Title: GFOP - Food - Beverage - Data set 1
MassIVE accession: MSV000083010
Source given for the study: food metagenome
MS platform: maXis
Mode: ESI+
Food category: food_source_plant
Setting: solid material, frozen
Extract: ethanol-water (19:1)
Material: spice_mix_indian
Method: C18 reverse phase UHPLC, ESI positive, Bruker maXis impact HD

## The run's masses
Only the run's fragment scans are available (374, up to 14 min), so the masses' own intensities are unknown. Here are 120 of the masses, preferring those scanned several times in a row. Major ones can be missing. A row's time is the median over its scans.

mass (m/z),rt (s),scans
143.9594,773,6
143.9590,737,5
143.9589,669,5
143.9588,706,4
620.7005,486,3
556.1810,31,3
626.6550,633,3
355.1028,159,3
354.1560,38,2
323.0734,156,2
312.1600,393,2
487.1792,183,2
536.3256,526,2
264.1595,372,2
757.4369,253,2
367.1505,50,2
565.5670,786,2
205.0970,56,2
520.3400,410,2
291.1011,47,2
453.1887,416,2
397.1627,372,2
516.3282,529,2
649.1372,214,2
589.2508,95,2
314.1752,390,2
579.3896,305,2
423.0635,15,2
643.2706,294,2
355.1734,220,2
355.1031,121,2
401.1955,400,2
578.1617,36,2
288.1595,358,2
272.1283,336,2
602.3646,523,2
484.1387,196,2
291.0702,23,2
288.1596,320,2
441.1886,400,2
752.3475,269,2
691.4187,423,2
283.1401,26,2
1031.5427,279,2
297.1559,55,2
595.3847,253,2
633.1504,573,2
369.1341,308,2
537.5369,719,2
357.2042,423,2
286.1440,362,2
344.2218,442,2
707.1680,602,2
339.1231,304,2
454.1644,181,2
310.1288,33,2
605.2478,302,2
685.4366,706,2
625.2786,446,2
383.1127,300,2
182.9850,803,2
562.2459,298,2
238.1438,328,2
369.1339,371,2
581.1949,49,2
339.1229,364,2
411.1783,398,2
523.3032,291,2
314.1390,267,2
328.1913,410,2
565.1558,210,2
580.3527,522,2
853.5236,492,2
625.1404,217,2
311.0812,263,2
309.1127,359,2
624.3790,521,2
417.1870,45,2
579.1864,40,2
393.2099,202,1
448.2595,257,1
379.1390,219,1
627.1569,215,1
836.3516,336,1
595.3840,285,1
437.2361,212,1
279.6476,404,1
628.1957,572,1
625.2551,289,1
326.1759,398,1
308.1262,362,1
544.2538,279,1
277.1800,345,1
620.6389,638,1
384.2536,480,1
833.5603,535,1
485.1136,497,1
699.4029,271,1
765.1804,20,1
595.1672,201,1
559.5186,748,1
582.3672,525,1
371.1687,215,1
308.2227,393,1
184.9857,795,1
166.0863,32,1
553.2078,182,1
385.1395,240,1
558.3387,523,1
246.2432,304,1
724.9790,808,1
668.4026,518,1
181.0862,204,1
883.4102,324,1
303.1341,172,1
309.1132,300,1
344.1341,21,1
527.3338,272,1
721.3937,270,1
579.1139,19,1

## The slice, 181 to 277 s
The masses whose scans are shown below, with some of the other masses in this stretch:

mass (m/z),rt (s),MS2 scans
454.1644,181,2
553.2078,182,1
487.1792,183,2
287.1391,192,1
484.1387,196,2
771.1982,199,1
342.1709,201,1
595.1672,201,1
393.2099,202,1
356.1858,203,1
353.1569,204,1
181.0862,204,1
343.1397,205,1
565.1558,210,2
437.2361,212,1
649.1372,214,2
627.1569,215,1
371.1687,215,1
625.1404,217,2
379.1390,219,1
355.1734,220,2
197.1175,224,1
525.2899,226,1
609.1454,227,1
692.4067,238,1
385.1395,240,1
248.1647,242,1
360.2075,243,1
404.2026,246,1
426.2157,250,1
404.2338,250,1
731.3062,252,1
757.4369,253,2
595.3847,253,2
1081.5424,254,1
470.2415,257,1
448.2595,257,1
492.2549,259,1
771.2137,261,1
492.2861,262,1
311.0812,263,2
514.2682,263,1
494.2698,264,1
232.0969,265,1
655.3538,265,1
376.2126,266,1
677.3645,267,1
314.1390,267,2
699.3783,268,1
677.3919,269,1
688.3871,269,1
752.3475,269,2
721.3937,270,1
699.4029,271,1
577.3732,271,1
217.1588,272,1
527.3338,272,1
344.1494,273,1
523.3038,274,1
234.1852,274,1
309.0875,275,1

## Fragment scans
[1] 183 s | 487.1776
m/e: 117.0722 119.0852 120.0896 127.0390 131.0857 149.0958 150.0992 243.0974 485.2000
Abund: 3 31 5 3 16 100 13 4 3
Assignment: By mass alone: 149.0958 C10H13O+, 131.0857 C10H11+, 119.0852 C9H11+.

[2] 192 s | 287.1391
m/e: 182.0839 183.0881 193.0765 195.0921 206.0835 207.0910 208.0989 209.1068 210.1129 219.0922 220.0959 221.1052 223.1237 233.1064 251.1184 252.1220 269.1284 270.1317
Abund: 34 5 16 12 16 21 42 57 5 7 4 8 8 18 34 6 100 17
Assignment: Likely formula C16H18N2O3 ([M+H]+, ion C16H19N2O3+).
Candidates for C16H18N2O3 [M+H]+, with the chance of each: 0.07 5-(9H-pyrido[3,4-b]indol-1-yl)pentane-1,2,5-triol, OCC(O)CCC(O)c1nccc2c1[nH]c1ccccc12 (in silico) | 0.05 CC(C(O)CO)C(O)c1nccc2c1[nH]c1ccccc12 (in silico) | 0.03 OCC(O)C(O)CCc1nccc2c1[nH]c1ccccc12 (in silico) | 0.85 not listed
Peak assignments: m/z 182.0839 C12H10N2+• | m/z 193.0765 C13H9N2+ | m/z 195.0921 C13H11N2+ loss of C3H8O3 | m/z 206.0835 C14H10N2+• | m/z 207.0910 C14H11N2+ | m/z 208.0989 C14H12N2+• | m/z 209.1068 C14H13N2+ loss of C2H6O3 | m/z 219.0922 C15H11N2+ | m/z 220.0959 C12H14NO3+ loss of C4H5N | m/z 223.1237 C15H15N2+ loss of CH2O2 + H2O | m/z 233.1064 C16H13N2+ loss of 3 H2O | m/z 251.1184 C16H15N2O+ loss of 2 H2O | m/z 269.1284 C16H17N2O2+ loss of H2O

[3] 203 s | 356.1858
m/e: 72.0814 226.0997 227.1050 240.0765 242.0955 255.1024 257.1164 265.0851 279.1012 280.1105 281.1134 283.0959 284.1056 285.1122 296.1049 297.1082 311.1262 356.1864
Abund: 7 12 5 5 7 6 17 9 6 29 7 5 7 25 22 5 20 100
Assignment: The ion is C21H26NO4+.
Peak assignments: m/z 72.0814 C4H10N+ | m/z 226.0997 C15H14O2+• | m/z 242.0955 C18H12N+ | m/z 255.1024 C16H15O3+ | m/z 257.1164 C16H17O3+ loss of C5H9NO | m/z 279.1012 C18H15O3+ | m/z 280.1105 C18H16O3+• | m/z 283.0959 C17H15O4+ loss of C4H11N | m/z 285.1122 C17H17O4+ loss of C4H9N | m/z 296.1049 C18H16O4+• | m/z 356.1864 precursor

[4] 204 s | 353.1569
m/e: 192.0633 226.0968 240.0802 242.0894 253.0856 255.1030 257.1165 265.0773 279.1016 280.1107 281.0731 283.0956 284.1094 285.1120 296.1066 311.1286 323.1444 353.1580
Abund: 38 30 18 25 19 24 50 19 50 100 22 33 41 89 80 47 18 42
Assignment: Best ion formula, uncertain: C16H26NaO7+. This ion alone may not settle the call.

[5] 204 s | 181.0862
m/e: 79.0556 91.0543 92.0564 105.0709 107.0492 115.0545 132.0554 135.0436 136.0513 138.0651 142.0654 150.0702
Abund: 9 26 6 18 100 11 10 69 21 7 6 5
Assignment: Likely formula C10H12O3 ([M+H]+, ion C10H13O3+).
Candidates for C10H12O3 [M+H]+, with the chance of each: 0.50 4-(3-hydroxypropyl)benzoic acid, O=C(O)c1ccc(CCCO)cc1 | 0.50 not listed
Peak assignments: m/z 91.0543 C7H7+ loss of C3H6O3 | m/z 107.0492 C7H7O+ loss of C3H6O2 | m/z 115.0545 C9H7+ | m/z 135.0436 C8H7O2+ loss of C2H6O | m/z 136.0513 C8H8O2+•

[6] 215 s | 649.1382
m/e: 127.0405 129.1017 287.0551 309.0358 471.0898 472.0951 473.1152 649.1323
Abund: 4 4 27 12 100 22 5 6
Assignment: The ion is C27H30NaO17+.
Peak assignments: m/z 287.0551 C15H11O6+ | m/z 309.0358 C15H10NaO6+ | m/z 471.0898 C21H20NaO11+ | m/z 473.1152 C16H25O16+ | m/z 649.1323 precursor

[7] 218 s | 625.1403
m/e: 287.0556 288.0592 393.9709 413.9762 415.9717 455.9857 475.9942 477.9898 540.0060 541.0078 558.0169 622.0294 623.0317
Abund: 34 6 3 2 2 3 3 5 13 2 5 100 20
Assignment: Likely formula C27H28O17 ([M+H]+, ion C27H29O17+). Much of the strong signal is not assigned to this ion.

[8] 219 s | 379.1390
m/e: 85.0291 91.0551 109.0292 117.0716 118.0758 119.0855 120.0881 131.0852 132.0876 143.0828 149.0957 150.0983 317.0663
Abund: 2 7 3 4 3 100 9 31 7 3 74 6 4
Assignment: The ion is C19H23O8+.
Peak assignments: m/z 91.0551 C7H7+ | m/z 119.0855 C9H11+ | m/z 131.0852 C10H11+ | m/z 149.0957 C10H13O+

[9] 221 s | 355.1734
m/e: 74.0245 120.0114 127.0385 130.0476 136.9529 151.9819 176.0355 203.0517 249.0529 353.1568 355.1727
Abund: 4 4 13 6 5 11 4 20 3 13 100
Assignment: Best ion formula, uncertain: C16H28NaO7+. This scan alone may not settle the call.

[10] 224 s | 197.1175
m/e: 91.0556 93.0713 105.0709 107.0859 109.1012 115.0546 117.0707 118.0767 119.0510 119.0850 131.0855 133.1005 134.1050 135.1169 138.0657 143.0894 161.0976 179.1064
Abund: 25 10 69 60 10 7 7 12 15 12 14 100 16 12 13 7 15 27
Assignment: Tentatively Loliolide, CC1(C)CC(O)CC2(C)OC(=O)C=C12 (C11H16O3, [M+H]+). This scan alone may not settle the call.
Candidates for C11H16O3 [M+H]+, with the chance of each: 0.61 Loliolide, CC1(C)CC(O)CC2(C)OC(=O)C=C12 | 0.05 CC1(C)CC2=CC(=O)OC2C(C)(O)C1 | 0.34 not listed
Peak assignments: m/z 107.0859 C8H11+ loss of C3H6O3 | m/z 109.1012 C8H13+ loss of C3H4O3 | m/z 115.0546 C9H7+ | m/z 117.0707 C9H9+ | m/z 119.0850 C9H11+ loss of C2H6O3 | m/z 131.0855 C10H11+ | m/z 133.1005 C10H13+ loss of CH2O2 + H2O | m/z 135.1169 C10H15+ loss of CH2O3 | m/z 179.1064 C11H15O2+ loss of H2O

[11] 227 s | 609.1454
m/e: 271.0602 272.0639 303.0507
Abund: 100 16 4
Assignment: Best ion formula, uncertain: C27H29O16+.
Peak assignments: m/z 271.0602 C15H11O5+

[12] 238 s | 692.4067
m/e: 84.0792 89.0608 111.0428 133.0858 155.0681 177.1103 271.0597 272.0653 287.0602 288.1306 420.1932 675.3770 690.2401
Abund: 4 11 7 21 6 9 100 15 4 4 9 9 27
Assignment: Likely formula C30H58O16 ([M+NH4]+, ion C30H62NO16+). This scan alone may not settle the call.
Candidates for C30H58O16 [M+NH4]+, with the chance of each: 0.07 OCCOCCOCCOCCOCCOCCOC1COC2C(OCCOCCOCCOCCOCCOCCO)COC12 (in silico) | 0.03 O=C(O)CCCCC(=O)OCCOCCOCCOCCOCCOCCOCCOCCOCCOCCOCCOCCO | 0.03 O=C(CCCCC(=O)OCCOCCOCCOCCOCCOCCO)OCCOCCOCCOCCOCCOCCO (in silico) | 0.87 not listed
Peak assignments: m/z 133.0858 C6H13O3+ | m/z 271.0597 C15H11O5+

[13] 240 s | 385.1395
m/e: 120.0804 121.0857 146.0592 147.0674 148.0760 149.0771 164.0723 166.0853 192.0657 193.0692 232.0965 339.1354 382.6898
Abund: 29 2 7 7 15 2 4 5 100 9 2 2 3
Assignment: Best ion formula, uncertain: C20H21N2O6+.
Peak assignments: m/z 120.0804 C8H10N+ | m/z 146.0592 C9H8NO+ | m/z 148.0760 C9H10NO+ | m/z 166.0853 C9H12NO2+ | m/z 192.0657 C10H10NO3+

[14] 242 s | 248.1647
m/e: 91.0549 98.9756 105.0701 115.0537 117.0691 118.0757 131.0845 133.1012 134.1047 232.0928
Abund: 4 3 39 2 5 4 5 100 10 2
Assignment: The ion is C15H22NO2+.
Peak assignments: m/z 105.0701 C8H9+ | m/z 117.0691 C9H9+ | m/z 131.0845 C10H11+ | m/z 133.1012 C10H13+

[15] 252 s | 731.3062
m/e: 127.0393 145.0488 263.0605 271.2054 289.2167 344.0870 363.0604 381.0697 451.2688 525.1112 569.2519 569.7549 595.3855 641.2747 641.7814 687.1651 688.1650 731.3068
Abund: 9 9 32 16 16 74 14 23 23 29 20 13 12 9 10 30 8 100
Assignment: Neutral losses: C6H10O5 to 569.2519. By mass alone: 127.0393 C6H7O3+.

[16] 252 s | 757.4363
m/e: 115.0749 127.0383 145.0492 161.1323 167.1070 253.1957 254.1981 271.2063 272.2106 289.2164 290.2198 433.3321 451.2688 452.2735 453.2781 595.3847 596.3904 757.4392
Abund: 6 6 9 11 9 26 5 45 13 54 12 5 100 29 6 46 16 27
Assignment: Tentatively CC1CCC2(OC1)OC1CC3C4CC(OC5OC(CO)C(OC6OC(CO)C(O)C(O)C6O)C(O)C5O)C5CC(O)CCC5(C)C4CCC3(C)C1C2C or a related isomer (C39H64O14, [M+H]+).
Peak assignments: m/z 115.0749 C6H11O2+ | m/z 127.0383 C6H7O3+ | m/z 145.0492 C6H9O4+ | m/z 161.1323 C12H17+ | m/z 167.1070 C10H15O2+ | m/z 253.1957 C19H25+ | m/z 271.2063 C19H27O+ | m/z 289.2164 C19H29O2+ | m/z 433.3321 C27H45O4+ | m/z 451.2688 C25H39O7+ | m/z 595.3847 C33H55O9+ | m/z 757.4392 precursor

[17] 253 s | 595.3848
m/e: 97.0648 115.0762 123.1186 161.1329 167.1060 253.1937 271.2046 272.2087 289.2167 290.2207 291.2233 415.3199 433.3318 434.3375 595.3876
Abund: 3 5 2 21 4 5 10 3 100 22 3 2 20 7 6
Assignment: Likely formula C33H54O9 ([M+H]+, ion C33H55O9+). Class: Steroids and steroid derivatives.
Peak assignments: m/z 115.0762 C6H11O2+ | m/z 161.1329 C12H17+ | m/z 271.2046 C19H27O+ | m/z 289.2167 C19H29O2+ | m/z 433.3318 C27H45O4+ | m/z 595.3876 precursor

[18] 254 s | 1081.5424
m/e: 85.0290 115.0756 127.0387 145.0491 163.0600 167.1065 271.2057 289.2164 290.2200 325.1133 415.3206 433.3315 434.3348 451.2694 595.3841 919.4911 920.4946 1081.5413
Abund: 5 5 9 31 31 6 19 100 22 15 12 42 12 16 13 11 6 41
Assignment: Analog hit: Tomatoside A | CC(CCC1(O)OC2CC3C4CCC5CC(OC6OC(CO)C(OC7OC(CO)C(O)C(O)C7OC7OC(CO)C(O)C(O)C7O)C(O)C6O)CCC5(C)C4CCC3(C)C2C1C)COC1OC(CO)C(O)C(O)C1O | [M+H-H2O]+ | delta +15.9949 | +O. That gives C51H85O24+. Likely change: an extra oxygen (hydroxylated or oxidized form). The scaffold is a hypothesis.
Peak assignments: m/z 115.0756 C6H11O2+ | m/z 145.0491 C6H9O4+ | m/z 163.0600 C6H11O5+ | m/z 167.1065 C10H15O2+ | m/z 271.2057 C19H27O+ | m/z 289.2164 C19H29O2+ | m/z 325.1133 C12H21O10+ | m/z 433.3315 C27H45O4+ | m/z 451.2694 C25H39O7+ | m/z 595.3841 C33H55O9+ | m/z 1081.5413 precursor

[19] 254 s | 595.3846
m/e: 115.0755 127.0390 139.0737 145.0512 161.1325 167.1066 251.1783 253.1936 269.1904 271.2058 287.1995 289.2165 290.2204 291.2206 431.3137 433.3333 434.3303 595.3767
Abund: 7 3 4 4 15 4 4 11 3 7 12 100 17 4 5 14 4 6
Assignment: Likely formula C33H54O9 ([M+H]+, ion C33H55O9+).
Peak assignments: m/z 115.0755 C6H11O2+ | m/z 161.1325 C12H17+ | m/z 167.1066 C10H15O2+ | m/z 271.2058 C19H27O+ | m/z 287.1995 C19H27O2+ | m/z 289.2165 C19H29O2+

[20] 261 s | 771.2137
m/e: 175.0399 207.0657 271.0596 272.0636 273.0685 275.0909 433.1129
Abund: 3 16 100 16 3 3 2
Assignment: The ion is C37H39O18+.
Peak assignments: m/z 207.0657 C11H11O4+ | m/z 271.0596 C15H11O5+

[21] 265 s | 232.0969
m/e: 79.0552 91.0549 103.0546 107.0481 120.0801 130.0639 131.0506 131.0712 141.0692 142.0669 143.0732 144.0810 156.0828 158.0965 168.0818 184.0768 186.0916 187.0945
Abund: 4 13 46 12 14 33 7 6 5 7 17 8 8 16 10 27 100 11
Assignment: Likely formula C13H13NO3 ([M+H]+, ion C13H14NO3+).
Candidates for C13H13NO3 [M+H]+, with the chance of each: 0.14 2-(furan-2-ylamino)-3-phenylpropanoic acid, O=C(O)C(Cc1ccccc1)Nc1ccco1 | 0.14 O=C(O)C(Cc1ccccc1)N1CC=CC1=O (in silico) | 0.03 2-(but-3-ynoylamino)-3-phenylpropanoic acid, C#CCC(=O)NC(Cc1ccccc1)C(=O)O | 0.69 not listed
Peak assignments: m/z 79.0552 C6H7+ | m/z 91.0549 C7H7+ | m/z 103.0546 C8H7+ | m/z 120.0801 C8H10N+ | m/z 141.0692 C11H9+ loss of C2H5NO3 | m/z 143.0732 C10H9N+• | m/z 144.0810 C10H10N+ loss of C3H4O3 | m/z 158.0965 C11H12N+ loss of C2H2O3 | m/z 168.0818 C12H10N+ loss of CH2O2 + H2O | m/z 186.0916 C12H12NO+ loss of CH2O2

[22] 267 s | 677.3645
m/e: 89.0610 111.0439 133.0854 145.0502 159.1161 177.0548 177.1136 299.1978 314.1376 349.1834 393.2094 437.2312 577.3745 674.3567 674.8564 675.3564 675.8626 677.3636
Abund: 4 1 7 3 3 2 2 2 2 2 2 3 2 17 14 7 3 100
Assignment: Best ion formula, uncertain: C36H49N6O7+. This scan alone may not settle the call.

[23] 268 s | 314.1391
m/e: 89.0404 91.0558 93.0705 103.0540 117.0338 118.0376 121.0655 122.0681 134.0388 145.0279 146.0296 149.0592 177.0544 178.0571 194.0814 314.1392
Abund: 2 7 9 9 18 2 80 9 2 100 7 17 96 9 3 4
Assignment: Putatively feruloyltyramine (C18H19NO4, [M+H]+): COc1cc(C=CC(=O)NCCc2ccc(O)cc2)ccc1O.
Peak assignments: m/z 93.0705 C7H9+ | m/z 103.0540 C8H7+ | m/z 117.0338 C8H5O+ | m/z 121.0655 C8H9O+ (*CCc1ccc(O)cc1) | m/z 145.0279 C9H5O2+ | m/z 149.0592 C9H9O2+ (*C=Cc1ccc(O)c(OC)c1) | m/z 177.0544 C10H9O3+ feruloyl acylium | m/z 194.0814 C10H12NO3+ (*NC(=O)C=Cc1ccc(O)c(OC)c1) | m/z 314.1392 precursor

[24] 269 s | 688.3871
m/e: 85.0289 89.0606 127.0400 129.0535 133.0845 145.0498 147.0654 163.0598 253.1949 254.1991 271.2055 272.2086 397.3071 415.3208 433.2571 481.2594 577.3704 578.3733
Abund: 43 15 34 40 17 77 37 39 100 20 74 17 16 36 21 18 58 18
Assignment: By mass alone: 147.0654 C6H11O4+, 145.0498 C6H9O4+, 85.0289 C4H5O2+.

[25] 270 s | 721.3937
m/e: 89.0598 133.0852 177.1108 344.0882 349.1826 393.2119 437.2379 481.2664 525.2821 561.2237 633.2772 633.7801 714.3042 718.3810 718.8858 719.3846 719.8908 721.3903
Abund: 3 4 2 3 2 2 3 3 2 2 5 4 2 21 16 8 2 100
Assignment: By mass alone: 89.0598 C4H9O2+.

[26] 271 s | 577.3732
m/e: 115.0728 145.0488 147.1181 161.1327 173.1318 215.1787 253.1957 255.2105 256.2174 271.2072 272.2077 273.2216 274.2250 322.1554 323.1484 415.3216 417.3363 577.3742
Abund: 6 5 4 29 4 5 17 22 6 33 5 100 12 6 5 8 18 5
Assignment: The ion is C33H53O8+.
Peak assignments: m/z 145.0488 C6H9O4+ | m/z 161.1327 C12H17+ | m/z 173.1318 C13H17+ | m/z 215.1787 C16H23+ | m/z 253.1957 C19H25+ | m/z 255.2105 C19H27+ | m/z 273.2216 C19H29O+ | m/z 323.1484 C17H23O6+ | m/z 415.3216 C27H43O3+ | m/z 417.3363 C27H45O3+ | m/z 577.3742 precursor

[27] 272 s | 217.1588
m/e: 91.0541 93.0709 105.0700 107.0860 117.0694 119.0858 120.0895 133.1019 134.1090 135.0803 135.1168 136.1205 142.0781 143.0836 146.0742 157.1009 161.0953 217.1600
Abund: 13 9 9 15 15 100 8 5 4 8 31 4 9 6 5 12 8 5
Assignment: The ion is C15H21O+.
Peak assignments: m/z 91.0541 C7H7+ | m/z 105.0700 C8H9+ | m/z 107.0860 C8H11+ | m/z 117.0694 C9H9+ | m/z 119.0858 C9H11+ loss of C6H10O | m/z 133.1019 C10H13+ loss of C5H8O | m/z 135.0803 C9H11O+ loss of C6H10 | m/z 135.1168 C10H15+ loss of C5H6O | m/z 157.1009 C12H13+ loss of C3H8O | m/z 161.0953 C11H13O+ loss of C4H8 | m/z 217.1600 precursor

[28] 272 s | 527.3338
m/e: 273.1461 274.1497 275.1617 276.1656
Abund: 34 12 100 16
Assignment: The ion is C30H48NaO6+.
Peak assignments: m/z 273.1461 C15H22NaO3+ | m/z 275.1617 C15H24NaO3+

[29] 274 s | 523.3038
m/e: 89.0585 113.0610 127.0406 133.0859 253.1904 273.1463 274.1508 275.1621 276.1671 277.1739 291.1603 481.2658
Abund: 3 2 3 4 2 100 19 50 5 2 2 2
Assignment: Best ion formula, uncertain: C30H44NaO6+.
Peak assignments: m/z 273.1463 C15H22NaO3+ | m/z 275.1621 C15H24NaO3+

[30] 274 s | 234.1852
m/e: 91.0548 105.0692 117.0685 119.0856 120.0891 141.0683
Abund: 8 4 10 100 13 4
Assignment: The ion is C15H24NO+.
Peak assignments: m/z 91.0548 C7H7+ | m/z 119.0856 C9H11+

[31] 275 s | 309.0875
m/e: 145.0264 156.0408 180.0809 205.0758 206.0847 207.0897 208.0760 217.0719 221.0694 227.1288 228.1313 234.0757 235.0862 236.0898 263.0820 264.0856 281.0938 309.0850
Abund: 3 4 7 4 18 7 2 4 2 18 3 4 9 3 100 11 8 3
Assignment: [M+H]+ of C17H12N2O4, probably Flazin, O=C(O)c1cc2c([nH]c3ccccc32)c(-c2ccc(CO)o2)n1.
Candidates for C17H12N2O4 [M+H]+, with the chance of each: 0.80 Flazin, O=C(O)c1cc2c([nH]c3ccccc32)c(-c2ccc(CO)o2)n1 | 0.20 not listed
Peak assignments: m/z 180.0809 C13H10N+ | m/z 205.0758 C14H9N2+ | m/z 206.0847 C14H10N2+• | m/z 235.0862 C15H11N2O+ loss of C2H2O3 | m/z 263.0820 C16H11N2O2+ loss of CH2O2 | m/z 309.0850 precursor

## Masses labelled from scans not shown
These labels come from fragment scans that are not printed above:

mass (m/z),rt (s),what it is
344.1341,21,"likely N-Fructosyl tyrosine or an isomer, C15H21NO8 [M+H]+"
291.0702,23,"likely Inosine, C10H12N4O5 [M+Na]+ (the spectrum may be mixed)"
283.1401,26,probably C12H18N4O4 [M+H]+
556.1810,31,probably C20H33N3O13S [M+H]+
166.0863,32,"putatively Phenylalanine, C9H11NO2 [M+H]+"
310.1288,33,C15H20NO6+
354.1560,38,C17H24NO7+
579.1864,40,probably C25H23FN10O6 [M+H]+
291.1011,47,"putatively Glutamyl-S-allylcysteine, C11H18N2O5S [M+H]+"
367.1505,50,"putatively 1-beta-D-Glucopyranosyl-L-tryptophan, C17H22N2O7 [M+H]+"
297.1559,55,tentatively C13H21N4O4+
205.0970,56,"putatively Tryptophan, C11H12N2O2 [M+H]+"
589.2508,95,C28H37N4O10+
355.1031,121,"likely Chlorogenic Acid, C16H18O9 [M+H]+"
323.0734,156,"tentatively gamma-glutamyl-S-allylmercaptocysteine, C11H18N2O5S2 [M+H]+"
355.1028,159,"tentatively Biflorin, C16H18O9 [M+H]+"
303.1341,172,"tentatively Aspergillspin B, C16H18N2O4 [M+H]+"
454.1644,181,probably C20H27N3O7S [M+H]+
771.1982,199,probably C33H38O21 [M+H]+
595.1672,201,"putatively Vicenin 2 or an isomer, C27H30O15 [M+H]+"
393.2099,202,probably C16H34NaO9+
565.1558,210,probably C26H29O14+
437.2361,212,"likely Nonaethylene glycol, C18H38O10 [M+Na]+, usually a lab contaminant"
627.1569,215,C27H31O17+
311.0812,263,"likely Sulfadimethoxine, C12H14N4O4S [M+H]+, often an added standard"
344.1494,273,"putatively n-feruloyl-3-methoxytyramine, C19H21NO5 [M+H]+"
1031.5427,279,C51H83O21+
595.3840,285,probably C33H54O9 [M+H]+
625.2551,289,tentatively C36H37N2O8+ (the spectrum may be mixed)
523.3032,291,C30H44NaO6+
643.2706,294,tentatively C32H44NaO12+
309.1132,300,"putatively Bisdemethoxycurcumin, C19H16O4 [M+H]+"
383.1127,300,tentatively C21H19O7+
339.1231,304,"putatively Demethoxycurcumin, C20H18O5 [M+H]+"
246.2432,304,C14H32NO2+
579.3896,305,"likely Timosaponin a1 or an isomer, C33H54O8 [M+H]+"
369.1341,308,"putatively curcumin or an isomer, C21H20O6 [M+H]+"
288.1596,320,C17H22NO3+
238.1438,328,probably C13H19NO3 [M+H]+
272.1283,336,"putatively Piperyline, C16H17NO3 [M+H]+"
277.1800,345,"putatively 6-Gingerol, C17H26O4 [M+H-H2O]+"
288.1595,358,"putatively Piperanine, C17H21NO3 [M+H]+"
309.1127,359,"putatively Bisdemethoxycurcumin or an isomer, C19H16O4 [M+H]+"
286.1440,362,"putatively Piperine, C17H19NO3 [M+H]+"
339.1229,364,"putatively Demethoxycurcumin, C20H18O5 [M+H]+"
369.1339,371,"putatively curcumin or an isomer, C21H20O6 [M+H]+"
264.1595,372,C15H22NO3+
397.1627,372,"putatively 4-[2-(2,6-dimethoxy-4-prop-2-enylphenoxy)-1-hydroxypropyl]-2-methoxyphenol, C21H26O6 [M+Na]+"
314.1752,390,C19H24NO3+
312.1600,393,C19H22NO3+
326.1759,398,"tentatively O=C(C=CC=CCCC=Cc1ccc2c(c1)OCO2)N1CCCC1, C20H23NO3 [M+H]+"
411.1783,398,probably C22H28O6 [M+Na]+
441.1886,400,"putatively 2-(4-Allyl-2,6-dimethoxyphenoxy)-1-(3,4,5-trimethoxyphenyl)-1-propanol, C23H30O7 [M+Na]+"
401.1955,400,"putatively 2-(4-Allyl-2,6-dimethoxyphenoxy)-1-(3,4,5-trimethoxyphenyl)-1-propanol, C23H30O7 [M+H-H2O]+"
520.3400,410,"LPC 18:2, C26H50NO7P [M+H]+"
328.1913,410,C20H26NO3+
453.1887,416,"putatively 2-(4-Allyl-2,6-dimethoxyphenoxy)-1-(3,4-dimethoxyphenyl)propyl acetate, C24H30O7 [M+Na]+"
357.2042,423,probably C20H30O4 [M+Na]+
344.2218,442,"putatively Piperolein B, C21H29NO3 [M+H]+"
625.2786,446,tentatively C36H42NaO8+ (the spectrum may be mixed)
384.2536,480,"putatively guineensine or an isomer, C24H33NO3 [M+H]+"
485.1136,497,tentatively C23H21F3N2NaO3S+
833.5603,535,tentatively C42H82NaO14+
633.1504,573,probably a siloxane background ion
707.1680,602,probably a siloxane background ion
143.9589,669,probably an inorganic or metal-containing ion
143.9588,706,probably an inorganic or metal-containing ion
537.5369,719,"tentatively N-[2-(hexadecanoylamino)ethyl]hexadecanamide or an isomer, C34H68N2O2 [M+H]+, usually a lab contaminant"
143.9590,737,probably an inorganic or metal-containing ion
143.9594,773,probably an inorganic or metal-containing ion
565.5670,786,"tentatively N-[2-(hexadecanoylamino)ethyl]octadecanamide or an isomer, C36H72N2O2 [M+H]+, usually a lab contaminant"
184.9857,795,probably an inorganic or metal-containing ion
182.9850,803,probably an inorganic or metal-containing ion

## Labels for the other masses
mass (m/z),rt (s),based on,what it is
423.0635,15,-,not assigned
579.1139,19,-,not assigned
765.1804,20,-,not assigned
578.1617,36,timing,probably [M+Na]+ of the molecule that gives 556.1810 (C20H33N3O13S)
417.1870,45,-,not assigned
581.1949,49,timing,probably [2M+H]+ of the molecule that gives 291.1011 (putatively Glutamyl-S-allylcysteine)
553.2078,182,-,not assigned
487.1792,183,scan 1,not assigned
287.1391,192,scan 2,probably C16H18N2O3 [M+H]+
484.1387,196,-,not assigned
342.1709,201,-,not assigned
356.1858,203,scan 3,C21H26NO4+
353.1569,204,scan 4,tentatively C16H26NaO7+
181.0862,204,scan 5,probably C10H12O3 [M+H]+
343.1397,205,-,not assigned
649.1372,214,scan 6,C27H30NaO17+
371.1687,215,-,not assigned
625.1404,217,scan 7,probably C27H28O17 [M+H]+ (the spectrum may be mixed)
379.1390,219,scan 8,C19H23O8+
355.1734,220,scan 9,tentatively C16H28NaO7+
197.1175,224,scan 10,"tentatively Loliolide, C11H16O3 [M+H]+"
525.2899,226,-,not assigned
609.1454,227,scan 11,tentatively C27H29O16+
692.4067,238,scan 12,probably C30H58O16 [M+NH4]+
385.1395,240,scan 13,tentatively C20H21N2O6+
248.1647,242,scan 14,C15H22NO2+
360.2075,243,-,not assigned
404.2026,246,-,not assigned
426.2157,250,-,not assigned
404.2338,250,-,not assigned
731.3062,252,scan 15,not assigned
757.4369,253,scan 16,"tentatively CC1CCC2(OC1)OC1CC3C4CC(OC5OC(CO)C(OC6OC(CO)C(O)C(O)C6O)C(O)C5O)C5CC(O)CCC5(C)C4CCC3(C)C1C2C or an isomer, C39H64O14 [M+H]+"
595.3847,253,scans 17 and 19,probably C33H54O9 [M+H]+
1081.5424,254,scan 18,C51H85O24+
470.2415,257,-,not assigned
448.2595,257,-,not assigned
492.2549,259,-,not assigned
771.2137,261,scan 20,C37H39O18+
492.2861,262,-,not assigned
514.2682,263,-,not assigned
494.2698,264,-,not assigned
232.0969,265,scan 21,probably C13H13NO3 [M+H]+
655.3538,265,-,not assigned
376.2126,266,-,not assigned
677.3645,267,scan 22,tentatively C36H49N6O7+
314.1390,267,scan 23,"putatively feruloyltyramine, C18H19NO4 [M+H]+"
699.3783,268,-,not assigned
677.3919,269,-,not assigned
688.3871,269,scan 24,not assigned
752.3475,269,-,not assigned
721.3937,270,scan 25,not assigned
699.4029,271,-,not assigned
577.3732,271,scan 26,C33H53O8+
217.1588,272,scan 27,C15H21O+
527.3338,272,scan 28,C30H48NaO6+
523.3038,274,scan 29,tentatively C30H44NaO6+
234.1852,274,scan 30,C15H24NO+
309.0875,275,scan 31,"likely Flazin, C17H12N2O4 [M+H]+"
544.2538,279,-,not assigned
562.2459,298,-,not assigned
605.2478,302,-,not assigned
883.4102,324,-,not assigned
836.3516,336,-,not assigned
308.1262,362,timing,probably [M+Na]+ of the molecule that gives 286.1440 (putatively Piperine)
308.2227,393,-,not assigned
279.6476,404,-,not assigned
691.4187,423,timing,probably [2M+Na]+ of the molecule that gives 357.2042 (C20H30O4)
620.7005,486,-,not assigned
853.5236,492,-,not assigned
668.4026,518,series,"likely an ethoxylated polymer, one of a series 44.026 Da apart in neutral mass"
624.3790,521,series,"likely an ethoxylated polymer, one of a series 44.026 Da apart in neutral mass"
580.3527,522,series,"likely an ethoxylated polymer, one of a series 44.026 Da apart in neutral mass"
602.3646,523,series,"likely an ethoxylated polymer, one of a series 44.026 Da apart in neutral mass"
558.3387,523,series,"likely an ethoxylated polymer, one of a series 44.026 Da apart in neutral mass"
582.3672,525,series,"likely an ethoxylated polymer, one of a series 44.026 Da apart in neutral mass"
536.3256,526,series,"likely an ethoxylated polymer, one of a series 44.026 Da apart in neutral mass"
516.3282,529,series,"likely an ethoxylated polymer, one of a series 44.026 Da apart in neutral mass"
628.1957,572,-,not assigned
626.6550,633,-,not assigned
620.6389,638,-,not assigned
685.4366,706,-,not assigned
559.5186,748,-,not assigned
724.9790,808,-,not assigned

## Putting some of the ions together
- At 31 s, 2 masses probably come from one molecule, C20H33N3O13S: 556.1810 [M+H]+ and 578.1617 [M+Na]+.
- At 47 s, 2 masses probably come from one molecule, putatively Glutamyl-S-allylcysteine (C11H18N2O5S): 291.1011 [M+H]+ and 581.1949 [2M+H]+.
- At 362 s, 2 masses probably come from one molecule, putatively Piperine (C17H19NO3): 286.1440 [M+H]+ and 308.1262 [M+Na]+.
- At 423 s, 2 masses probably come from one molecule, C20H30O4: 357.2042 [M+Na]+ and 691.4187 [2M+Na]+.